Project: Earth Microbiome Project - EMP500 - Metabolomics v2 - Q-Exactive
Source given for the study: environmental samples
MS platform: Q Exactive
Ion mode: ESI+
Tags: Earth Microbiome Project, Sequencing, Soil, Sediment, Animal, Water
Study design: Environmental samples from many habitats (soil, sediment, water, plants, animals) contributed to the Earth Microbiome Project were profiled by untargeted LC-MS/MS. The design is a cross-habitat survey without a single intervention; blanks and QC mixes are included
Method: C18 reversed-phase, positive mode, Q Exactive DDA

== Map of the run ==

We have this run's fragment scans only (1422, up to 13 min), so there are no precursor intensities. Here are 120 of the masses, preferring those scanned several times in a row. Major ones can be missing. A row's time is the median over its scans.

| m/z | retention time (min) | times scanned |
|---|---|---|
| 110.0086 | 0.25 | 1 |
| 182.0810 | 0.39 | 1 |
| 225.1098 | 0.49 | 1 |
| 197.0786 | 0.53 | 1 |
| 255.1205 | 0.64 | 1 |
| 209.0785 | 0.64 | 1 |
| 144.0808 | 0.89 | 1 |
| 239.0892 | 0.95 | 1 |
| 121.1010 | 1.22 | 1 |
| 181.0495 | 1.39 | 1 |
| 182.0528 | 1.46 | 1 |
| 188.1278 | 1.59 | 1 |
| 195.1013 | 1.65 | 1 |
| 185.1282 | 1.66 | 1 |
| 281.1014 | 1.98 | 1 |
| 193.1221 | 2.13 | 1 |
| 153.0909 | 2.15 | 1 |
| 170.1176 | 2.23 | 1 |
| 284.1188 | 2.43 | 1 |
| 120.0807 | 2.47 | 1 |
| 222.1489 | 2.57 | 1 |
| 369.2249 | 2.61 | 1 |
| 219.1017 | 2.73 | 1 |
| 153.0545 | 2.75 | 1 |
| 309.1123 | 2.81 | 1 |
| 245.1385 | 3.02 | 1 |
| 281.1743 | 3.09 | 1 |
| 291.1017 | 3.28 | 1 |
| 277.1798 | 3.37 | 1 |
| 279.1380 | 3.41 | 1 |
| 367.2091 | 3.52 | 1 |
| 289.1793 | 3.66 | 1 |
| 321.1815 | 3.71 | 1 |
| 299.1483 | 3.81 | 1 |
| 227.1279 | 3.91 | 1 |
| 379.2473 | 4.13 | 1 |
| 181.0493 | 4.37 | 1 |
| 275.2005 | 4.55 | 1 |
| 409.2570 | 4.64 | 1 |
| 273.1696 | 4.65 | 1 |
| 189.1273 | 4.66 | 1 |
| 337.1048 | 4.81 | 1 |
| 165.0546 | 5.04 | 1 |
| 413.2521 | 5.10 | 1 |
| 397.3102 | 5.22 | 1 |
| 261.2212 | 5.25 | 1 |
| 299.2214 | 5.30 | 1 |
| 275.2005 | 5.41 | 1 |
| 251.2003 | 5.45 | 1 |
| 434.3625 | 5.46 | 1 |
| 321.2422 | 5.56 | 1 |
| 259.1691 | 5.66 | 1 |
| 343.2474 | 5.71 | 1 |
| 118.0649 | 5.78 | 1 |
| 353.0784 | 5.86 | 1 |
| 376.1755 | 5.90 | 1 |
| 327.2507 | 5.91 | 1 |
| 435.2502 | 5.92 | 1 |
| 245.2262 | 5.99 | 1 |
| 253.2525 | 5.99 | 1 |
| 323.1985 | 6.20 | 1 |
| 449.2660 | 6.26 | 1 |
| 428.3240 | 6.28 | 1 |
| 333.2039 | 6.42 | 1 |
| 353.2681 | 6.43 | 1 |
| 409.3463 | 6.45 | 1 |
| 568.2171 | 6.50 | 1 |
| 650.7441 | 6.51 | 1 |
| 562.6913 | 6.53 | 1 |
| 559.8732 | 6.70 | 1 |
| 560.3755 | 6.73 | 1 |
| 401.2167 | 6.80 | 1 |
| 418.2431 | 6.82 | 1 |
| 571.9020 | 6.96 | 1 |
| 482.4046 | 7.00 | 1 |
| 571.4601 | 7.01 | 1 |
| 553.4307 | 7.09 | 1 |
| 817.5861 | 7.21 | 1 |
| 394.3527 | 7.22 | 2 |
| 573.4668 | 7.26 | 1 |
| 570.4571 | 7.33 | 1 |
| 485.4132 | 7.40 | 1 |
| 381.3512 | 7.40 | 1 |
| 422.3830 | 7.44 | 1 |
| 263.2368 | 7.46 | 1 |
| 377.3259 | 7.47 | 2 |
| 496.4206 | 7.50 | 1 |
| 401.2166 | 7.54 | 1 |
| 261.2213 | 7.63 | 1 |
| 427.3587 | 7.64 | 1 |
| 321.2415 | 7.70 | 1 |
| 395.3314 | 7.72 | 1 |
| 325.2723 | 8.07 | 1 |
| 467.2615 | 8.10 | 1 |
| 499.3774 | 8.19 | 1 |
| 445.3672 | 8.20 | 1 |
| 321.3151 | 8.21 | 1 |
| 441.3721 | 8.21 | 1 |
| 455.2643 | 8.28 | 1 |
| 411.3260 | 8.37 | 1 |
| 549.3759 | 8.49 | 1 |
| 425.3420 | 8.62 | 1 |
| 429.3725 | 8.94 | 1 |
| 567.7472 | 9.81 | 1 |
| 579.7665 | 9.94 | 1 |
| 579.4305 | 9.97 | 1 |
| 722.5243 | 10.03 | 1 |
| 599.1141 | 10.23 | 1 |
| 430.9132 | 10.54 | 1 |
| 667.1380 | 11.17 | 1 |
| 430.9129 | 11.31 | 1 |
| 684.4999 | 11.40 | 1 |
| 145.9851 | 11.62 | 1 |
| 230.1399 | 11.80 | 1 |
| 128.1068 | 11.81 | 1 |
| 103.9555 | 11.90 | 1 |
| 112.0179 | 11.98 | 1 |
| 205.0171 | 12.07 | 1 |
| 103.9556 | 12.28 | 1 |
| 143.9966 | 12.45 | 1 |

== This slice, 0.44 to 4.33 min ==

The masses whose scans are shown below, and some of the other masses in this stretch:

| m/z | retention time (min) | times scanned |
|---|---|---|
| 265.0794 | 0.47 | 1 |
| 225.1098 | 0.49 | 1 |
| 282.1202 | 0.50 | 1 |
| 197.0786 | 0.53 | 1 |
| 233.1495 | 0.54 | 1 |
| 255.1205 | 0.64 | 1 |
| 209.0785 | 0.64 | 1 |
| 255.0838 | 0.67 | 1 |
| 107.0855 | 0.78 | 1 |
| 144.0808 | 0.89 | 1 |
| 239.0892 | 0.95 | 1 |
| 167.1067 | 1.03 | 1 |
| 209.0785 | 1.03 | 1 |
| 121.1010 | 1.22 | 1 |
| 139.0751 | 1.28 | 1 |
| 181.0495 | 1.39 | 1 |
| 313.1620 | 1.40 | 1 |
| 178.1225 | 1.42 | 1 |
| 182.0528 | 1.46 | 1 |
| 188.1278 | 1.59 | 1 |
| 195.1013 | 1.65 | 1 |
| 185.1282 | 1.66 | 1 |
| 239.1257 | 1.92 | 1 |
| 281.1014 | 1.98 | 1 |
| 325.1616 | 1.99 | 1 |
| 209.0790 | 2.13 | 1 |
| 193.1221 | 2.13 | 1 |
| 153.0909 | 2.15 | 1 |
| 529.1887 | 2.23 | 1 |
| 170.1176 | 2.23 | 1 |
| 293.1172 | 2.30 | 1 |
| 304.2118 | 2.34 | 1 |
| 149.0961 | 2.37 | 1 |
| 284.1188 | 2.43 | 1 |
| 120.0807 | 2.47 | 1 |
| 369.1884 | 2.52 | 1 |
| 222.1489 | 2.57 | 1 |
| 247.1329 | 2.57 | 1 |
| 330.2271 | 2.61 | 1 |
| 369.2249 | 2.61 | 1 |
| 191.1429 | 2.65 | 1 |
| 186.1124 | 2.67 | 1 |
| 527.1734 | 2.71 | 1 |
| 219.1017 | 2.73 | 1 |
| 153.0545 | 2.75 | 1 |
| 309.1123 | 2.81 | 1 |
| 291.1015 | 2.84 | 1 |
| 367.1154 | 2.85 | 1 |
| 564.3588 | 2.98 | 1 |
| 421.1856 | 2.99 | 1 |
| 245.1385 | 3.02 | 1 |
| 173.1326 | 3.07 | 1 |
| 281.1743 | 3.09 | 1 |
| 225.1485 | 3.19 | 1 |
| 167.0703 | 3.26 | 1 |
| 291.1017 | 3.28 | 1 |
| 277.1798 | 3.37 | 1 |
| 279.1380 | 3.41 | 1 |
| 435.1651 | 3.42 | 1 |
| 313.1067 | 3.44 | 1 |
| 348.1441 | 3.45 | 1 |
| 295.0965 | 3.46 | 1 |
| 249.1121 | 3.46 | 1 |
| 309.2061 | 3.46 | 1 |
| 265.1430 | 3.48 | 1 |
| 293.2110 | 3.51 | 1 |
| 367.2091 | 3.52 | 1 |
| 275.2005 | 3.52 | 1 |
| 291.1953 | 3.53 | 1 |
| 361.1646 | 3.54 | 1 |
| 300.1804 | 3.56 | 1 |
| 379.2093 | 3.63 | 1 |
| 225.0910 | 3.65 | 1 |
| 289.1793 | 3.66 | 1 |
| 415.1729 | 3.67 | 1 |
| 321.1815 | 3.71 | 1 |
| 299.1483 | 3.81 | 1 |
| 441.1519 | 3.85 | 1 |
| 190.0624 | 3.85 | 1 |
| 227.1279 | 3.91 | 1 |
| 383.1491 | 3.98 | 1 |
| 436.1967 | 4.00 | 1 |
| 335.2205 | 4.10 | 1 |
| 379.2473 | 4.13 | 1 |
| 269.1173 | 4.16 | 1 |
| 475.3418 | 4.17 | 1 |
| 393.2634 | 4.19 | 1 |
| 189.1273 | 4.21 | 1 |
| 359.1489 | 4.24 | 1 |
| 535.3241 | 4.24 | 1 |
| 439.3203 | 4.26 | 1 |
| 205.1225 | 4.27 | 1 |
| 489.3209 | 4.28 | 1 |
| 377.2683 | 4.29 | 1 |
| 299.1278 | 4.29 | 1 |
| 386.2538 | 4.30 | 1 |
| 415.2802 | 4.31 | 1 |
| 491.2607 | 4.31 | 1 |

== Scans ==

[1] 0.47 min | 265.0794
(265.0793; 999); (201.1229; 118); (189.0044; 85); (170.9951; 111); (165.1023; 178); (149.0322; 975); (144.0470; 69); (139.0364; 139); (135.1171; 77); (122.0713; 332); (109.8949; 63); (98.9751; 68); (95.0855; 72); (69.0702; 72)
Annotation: Peaks explained: 149.0322 C5H6N2NaO2+, 139.0364 C5H8NaO3+, 95.0855 C7H11+, 69.0702 C5H9+. Ion C10H14N2NaO5+, likely [M+Na]+ of C10H14N2O5; structure open. Class: Pyrimidine nucleosides.
Chance of each structure for C10H14N2O5 [M+Na]+: Thymidine, Cc1cn(C2CC(O)C(CO)O2)c(=O)[nH]c1=O, p=0.49; Cc1cn(C2OCC(O)C2CO)c(=O)nc1O, p=0.07; 5-Methyl-3-deoxyuridine, Cc1cn(C2OC(CO)CC2O)c(=O)[nH]c1=O, p=0.03; not listed, p=0.41

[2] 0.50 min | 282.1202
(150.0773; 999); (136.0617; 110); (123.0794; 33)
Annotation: Assigned ions: 150.0773 C6H8N5+, 136.0617 C5H6N5+. Composition C11H16N5O4+; not identified further.

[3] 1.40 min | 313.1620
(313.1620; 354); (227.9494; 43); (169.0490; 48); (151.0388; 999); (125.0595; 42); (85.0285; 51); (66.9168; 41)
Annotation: Ion C14H26NaO6+, likely [M+Na]+ of C14H26O6; structure open.

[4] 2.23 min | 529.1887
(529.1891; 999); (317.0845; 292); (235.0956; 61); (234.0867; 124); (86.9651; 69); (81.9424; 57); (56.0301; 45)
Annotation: Peaks explained: 317.0845 C11H18NaO9+, 235.0956 C13H15O4+. Ion C22H34NaO13+, likely [M+Na]+ of C22H34O13; structure open. Class: Organooxygen compounds.

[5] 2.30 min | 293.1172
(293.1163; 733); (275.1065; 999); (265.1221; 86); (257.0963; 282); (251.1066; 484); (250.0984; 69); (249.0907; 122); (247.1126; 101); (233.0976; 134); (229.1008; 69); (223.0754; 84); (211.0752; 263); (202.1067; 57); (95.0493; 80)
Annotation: Fragments: 275.1065 C19H15O2+, 251.1066 C17H15O2+. Composition C19H17O3+; not identified further.

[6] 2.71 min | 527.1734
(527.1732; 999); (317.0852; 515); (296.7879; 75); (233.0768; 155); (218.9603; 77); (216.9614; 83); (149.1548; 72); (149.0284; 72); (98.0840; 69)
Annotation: Ion formula probably C22H32NaO13+.

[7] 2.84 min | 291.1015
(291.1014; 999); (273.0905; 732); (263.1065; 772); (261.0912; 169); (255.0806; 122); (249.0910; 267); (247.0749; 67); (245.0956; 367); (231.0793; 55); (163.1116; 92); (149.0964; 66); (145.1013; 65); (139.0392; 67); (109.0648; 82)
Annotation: Assigned product ions: 273.0905 C19H13O2+, 263.1065 C18H15O2+, 261.0912 C18H13O2+, 255.0806 C19H11O+, 249.0910 C17H13O2+, 245.0956 C18H13O+. Composition C19H15O3+; not identified further.

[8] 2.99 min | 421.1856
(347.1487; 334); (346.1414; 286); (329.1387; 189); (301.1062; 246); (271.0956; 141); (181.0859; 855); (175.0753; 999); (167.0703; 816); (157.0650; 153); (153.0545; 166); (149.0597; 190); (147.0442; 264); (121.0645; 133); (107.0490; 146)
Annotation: Peaks explained: 181.0859 C10H13O3+, 175.0753 C11H11O2+. Ion C22H29O8+, likely [M+H]+ of C22H28O8; structure open.

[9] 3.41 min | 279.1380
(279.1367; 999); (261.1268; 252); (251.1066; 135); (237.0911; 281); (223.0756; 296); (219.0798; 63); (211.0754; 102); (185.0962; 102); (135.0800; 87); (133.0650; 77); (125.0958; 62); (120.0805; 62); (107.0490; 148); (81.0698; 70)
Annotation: Assigned ions: 261.1268 C19H17O+, 251.1066 C17H15O2+, 237.0911 C16H13O2+, 223.0756 C15H11O2+, 211.0754 C14H11O2+, 107.0490 C7H7O+. Level 4: C19H19O2+.

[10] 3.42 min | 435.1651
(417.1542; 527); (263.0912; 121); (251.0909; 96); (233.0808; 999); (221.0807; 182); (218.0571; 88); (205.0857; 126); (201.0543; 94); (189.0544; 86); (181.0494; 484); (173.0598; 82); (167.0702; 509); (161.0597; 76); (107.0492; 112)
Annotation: Assigned ions: 417.1542 C22H25O8+, 233.0808 C13H13O4+, 221.0807 C12H13O4+, 205.0857 C12H13O3+, 181.0494 C9H9O4+, 167.0702 C9H11O3+. Ion C22H27O9+, likely [M+H]+ of C22H26O9; structure open. Class: Furanoid lignans.
Chance of each structure for C22H26O9 [M+H]+: Ciwujiatone, COc1cc(C(=O)C2COC(c3cc(OC)c(O)c(OC)c3)C2CO)cc(OC)c1O, p=0.45; COc1cc(C2OCC3C2COC3(O)c2cc(OC)c(O)c(OC)c2)cc(OC)c1O (in silico), p=0.03; not listed, p=0.52

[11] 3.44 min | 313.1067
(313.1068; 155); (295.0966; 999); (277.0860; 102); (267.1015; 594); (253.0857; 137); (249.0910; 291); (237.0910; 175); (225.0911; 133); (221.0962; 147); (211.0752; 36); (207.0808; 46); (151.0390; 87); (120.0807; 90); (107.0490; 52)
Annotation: Assigned ions: 295.0966 C18H15O4+, 267.1015 C17H15O3+, 249.0910 C17H13O2+, 237.0910 C16H13O2+. Composition C18H17O5+; not identified further.

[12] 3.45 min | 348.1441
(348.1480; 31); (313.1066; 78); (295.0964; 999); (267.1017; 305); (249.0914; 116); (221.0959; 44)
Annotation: Composition C18H22NO6+; not identified further.

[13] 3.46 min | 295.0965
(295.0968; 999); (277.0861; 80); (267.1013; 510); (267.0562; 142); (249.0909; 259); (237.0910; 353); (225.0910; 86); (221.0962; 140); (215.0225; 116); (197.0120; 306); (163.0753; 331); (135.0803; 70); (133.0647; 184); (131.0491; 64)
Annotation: Fragment formulas: 267.1013 C17H15O3+, 237.0910 C16H13O2+. Ion formula probably C18H15O4+.

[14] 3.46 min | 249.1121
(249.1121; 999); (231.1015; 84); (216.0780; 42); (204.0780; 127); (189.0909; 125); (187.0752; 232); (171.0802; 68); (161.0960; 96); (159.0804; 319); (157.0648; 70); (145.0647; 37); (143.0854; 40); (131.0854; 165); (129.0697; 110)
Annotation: Composition C14H17O4+; not identified further.

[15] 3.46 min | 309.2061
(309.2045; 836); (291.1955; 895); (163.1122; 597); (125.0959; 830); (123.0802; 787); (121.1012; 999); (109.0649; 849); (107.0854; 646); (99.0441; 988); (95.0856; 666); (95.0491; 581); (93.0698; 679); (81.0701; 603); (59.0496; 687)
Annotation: Composition C18H29O4+; not identified further.

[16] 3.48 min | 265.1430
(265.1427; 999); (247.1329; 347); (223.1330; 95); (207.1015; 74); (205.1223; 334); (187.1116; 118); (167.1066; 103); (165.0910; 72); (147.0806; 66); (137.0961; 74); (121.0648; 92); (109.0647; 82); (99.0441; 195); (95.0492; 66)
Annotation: Composition C15H21O4+; not identified further.

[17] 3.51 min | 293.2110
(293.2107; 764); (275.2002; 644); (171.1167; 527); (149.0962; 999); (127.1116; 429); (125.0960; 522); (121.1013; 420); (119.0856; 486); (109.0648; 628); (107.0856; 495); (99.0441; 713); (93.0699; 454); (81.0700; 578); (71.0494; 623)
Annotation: Composition C18H29O3+; not identified further. Class: Fatty Acyls.

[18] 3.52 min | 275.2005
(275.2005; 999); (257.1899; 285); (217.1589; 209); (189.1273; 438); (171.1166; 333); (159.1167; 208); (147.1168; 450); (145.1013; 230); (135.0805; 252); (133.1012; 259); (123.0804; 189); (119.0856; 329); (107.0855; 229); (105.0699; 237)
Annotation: Peaks explained: 189.1273 C13H17O+, 171.1166 C13H15+, 147.1168 C11H15+, 119.0856 C9H11+. Composition C18H27O2+; not identified further.

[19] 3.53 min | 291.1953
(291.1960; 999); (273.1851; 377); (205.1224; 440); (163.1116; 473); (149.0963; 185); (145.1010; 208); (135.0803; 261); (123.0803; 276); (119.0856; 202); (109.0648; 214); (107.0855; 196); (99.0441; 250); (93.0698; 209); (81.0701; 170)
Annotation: Fragments: 273.1851 C18H25O2+, 205.1224 C13H17O2+, 163.1116 C11H15O+, 123.0803 C8H11O+. Composition C18H27O3+; not identified further.

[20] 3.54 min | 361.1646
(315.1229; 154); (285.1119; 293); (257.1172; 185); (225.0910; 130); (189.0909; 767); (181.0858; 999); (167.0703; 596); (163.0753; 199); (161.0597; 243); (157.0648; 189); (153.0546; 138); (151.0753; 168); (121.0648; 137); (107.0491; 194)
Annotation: Assigned ions: 285.1119 C17H17O4+, 189.0909 C12H13O2+, 181.0858 C10H13O3+, 167.0703 C9H11O3+. Composition C20H25O6+; not identified further.

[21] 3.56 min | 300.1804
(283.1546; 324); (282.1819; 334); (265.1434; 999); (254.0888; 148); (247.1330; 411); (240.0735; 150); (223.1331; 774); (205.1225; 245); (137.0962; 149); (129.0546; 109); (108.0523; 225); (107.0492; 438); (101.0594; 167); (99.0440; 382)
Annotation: Composition C15H26NO5+; not identified further.

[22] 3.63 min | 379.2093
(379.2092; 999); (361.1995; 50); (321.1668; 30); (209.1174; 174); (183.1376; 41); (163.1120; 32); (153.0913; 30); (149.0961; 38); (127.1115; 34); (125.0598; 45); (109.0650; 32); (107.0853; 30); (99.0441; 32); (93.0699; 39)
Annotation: Composition C19H32NaO6+; not identified further. This ion alone may not settle the call.

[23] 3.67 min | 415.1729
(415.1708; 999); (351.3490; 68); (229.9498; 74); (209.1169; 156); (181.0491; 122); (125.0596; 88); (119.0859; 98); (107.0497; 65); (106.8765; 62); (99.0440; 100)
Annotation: Assigned product ions: 209.1169 C12H17O3+, 181.0491 C9H9O4+, 119.0859 C9H11+, 99.0440 C5H7O2+. Ion formula probably C21H28NaO7+.

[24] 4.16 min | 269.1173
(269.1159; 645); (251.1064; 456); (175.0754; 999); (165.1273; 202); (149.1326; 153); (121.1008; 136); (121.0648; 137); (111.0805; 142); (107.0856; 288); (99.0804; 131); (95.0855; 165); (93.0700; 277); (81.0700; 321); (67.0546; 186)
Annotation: Composition C17H17O3+; not identified further.

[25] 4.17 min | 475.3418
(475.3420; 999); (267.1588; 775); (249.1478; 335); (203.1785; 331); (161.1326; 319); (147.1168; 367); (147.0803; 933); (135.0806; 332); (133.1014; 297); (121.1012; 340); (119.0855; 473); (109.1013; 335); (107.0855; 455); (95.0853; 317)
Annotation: Composition C29H47O5+; not identified further.

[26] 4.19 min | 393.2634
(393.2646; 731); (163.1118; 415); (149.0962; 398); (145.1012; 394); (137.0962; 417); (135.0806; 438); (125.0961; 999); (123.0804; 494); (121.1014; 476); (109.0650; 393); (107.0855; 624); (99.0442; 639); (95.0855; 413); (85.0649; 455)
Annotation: Composition C23H37O5+; not identified further. This ion alone may not settle the call.

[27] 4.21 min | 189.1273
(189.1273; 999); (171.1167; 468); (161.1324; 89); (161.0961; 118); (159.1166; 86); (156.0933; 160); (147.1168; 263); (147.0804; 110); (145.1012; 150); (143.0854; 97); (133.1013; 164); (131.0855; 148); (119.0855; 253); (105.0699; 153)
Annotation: Composition C13H17O+; not identified further.

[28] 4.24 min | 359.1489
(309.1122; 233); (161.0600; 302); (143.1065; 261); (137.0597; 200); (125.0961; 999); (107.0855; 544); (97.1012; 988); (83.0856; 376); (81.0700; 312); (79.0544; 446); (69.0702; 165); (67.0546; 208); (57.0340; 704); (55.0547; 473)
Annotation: Assigned product ions: 125.0961 C8H13O+, 107.0855 C8H11+, 97.1012 C7H13+, 57.0340 C3H5O+. Composition C20H23O6+; not identified further.

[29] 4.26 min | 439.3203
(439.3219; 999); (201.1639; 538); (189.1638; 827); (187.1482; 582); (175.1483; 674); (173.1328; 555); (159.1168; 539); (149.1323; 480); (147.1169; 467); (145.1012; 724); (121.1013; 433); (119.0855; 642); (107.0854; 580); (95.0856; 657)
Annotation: Ion formula probably C29H43O3+.

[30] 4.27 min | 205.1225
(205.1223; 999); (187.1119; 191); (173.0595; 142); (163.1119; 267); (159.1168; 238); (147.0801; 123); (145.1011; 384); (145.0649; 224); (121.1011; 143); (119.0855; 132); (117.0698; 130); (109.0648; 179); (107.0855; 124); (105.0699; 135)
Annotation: Fragments: 163.1119 C11H15O+, 159.1168 C12H15+, 145.1011 C11H13+. Composition C13H17O2+; not identified further.

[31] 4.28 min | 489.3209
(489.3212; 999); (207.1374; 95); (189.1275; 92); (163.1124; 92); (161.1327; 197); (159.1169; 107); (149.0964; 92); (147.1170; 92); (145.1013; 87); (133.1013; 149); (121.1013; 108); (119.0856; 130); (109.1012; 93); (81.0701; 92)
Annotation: Assigned ions: 161.1327 C12H17+, 133.1013 C10H13+, 119.0856 C9H11+. Ion formula probably C29H45O6+.

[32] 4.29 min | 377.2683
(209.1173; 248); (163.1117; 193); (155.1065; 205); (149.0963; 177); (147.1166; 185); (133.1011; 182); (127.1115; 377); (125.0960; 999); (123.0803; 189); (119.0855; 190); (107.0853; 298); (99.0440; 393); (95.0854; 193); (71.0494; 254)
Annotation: Ion formula probably C23H37O4+. This ion alone may not settle the call.

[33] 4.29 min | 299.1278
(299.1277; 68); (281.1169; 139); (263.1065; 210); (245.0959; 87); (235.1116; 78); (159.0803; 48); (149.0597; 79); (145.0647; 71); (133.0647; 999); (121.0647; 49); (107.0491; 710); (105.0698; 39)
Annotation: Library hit: Enterolactone; C18H18O4; [M+H]+; O=C1OCC(Cc2cccc(O)c2)C1Cc1cccc(O)c1.

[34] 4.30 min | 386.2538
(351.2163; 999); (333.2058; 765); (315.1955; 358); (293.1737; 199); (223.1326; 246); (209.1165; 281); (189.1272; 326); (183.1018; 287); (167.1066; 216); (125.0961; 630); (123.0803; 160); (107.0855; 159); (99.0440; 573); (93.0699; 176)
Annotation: Assigned ions: 351.2163 C20H31O5+, 333.2058 C20H29O4+, 125.0961 C8H13O+, 99.0440 C5H7O2+. Ion formula probably C20H36NO6+.

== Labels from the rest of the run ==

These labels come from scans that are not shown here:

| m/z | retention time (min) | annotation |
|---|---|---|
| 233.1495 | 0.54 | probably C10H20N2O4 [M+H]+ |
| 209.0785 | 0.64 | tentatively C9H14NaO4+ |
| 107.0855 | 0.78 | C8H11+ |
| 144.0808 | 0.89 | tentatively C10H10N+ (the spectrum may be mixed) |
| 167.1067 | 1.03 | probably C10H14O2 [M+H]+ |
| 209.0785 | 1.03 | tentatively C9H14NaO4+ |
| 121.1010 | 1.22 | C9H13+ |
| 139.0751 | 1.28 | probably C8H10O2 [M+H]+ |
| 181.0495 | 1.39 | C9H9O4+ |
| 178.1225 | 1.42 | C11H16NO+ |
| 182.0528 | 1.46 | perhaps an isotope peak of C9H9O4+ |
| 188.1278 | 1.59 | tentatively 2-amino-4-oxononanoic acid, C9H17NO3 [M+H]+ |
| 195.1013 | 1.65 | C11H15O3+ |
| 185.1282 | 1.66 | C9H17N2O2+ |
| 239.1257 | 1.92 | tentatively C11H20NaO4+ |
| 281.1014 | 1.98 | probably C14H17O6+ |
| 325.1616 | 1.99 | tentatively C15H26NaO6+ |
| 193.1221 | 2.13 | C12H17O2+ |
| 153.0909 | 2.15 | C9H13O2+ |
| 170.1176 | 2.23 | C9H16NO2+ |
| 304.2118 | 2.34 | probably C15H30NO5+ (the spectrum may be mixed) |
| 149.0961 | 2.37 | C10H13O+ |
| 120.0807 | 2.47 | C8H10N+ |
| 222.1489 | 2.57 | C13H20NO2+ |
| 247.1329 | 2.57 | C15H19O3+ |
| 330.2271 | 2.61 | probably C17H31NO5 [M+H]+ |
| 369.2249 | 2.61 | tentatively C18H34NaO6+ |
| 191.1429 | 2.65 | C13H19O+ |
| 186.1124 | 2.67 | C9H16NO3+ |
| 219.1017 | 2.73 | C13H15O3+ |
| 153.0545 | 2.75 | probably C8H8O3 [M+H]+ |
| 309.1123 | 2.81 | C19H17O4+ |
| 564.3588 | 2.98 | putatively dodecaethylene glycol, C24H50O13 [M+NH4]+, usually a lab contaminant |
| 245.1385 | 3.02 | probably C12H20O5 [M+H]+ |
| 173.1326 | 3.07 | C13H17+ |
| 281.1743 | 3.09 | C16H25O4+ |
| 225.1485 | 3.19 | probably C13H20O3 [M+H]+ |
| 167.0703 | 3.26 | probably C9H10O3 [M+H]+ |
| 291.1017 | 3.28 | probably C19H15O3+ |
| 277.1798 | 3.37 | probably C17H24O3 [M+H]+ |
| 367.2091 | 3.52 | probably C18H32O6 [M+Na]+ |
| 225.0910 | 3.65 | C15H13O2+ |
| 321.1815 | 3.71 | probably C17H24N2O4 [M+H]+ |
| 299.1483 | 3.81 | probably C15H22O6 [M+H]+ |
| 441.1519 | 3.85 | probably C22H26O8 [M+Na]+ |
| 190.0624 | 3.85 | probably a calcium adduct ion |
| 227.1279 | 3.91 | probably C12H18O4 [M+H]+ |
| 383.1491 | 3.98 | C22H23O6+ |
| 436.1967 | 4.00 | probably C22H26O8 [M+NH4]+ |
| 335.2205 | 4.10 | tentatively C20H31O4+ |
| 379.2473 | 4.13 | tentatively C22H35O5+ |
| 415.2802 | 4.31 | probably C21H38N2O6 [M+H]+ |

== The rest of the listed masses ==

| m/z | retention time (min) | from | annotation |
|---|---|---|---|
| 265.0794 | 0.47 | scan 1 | probably C10H14N2O5 [M+Na]+ |
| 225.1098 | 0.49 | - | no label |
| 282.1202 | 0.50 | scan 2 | C11H16N5O4+ |
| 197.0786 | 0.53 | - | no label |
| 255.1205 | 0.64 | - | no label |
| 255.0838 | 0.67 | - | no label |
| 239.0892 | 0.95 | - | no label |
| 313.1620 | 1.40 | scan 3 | probably C14H26O6 [M+Na]+ |
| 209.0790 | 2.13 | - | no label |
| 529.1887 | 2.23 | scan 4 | probably C22H34O13 [M+Na]+ |
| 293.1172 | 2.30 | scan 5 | C19H17O3+ |
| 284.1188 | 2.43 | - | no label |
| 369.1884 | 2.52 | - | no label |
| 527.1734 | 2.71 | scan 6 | tentatively C22H32NaO13+ |
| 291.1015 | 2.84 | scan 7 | C19H15O3+ |
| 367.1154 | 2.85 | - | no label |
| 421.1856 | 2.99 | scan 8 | probably C22H28O8 [M+H]+ |
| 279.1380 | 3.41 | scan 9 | C19H19O2+ |
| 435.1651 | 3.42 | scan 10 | probably C22H26O9 [M+H]+ |
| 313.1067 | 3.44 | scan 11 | C18H17O5+ |
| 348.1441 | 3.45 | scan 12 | C18H22NO6+ |
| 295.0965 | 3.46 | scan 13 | tentatively C18H15O4+ |
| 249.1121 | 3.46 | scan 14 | C14H17O4+ |
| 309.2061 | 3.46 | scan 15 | C18H29O4+ |
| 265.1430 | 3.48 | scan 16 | C15H21O4+ |
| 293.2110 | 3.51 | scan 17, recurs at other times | C18H29O3+ (perhaps background, or a peak's tail) |
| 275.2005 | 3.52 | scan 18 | C18H27O2+ |
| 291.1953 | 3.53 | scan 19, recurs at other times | C18H27O3+ (perhaps background, or a peak's tail) |
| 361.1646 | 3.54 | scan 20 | C20H25O6+ |
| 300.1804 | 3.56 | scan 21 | C15H26NO5+ |
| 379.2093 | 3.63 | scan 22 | probably C19H32NaO6+ |
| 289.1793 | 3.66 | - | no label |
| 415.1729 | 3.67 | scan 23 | tentatively C21H28NaO7+ |
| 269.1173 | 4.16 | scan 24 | C17H17O3+ |
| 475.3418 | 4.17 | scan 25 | C29H47O5+ |
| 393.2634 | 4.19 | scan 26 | probably C23H37O5+ |
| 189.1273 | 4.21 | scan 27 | C13H17O+ |
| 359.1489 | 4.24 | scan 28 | C20H23O6+ |
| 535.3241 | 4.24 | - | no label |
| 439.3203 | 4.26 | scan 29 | tentatively C29H43O3+ |
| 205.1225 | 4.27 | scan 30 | C13H17O2+ |
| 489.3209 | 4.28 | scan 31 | tentatively C29H45O6+ |
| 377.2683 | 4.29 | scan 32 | tentatively C23H37O4+ |
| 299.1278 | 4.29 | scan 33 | putatively Enterolactone, C18H18O4 [M+H]+ |
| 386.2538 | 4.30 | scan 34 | tentatively C20H36NO6+ |
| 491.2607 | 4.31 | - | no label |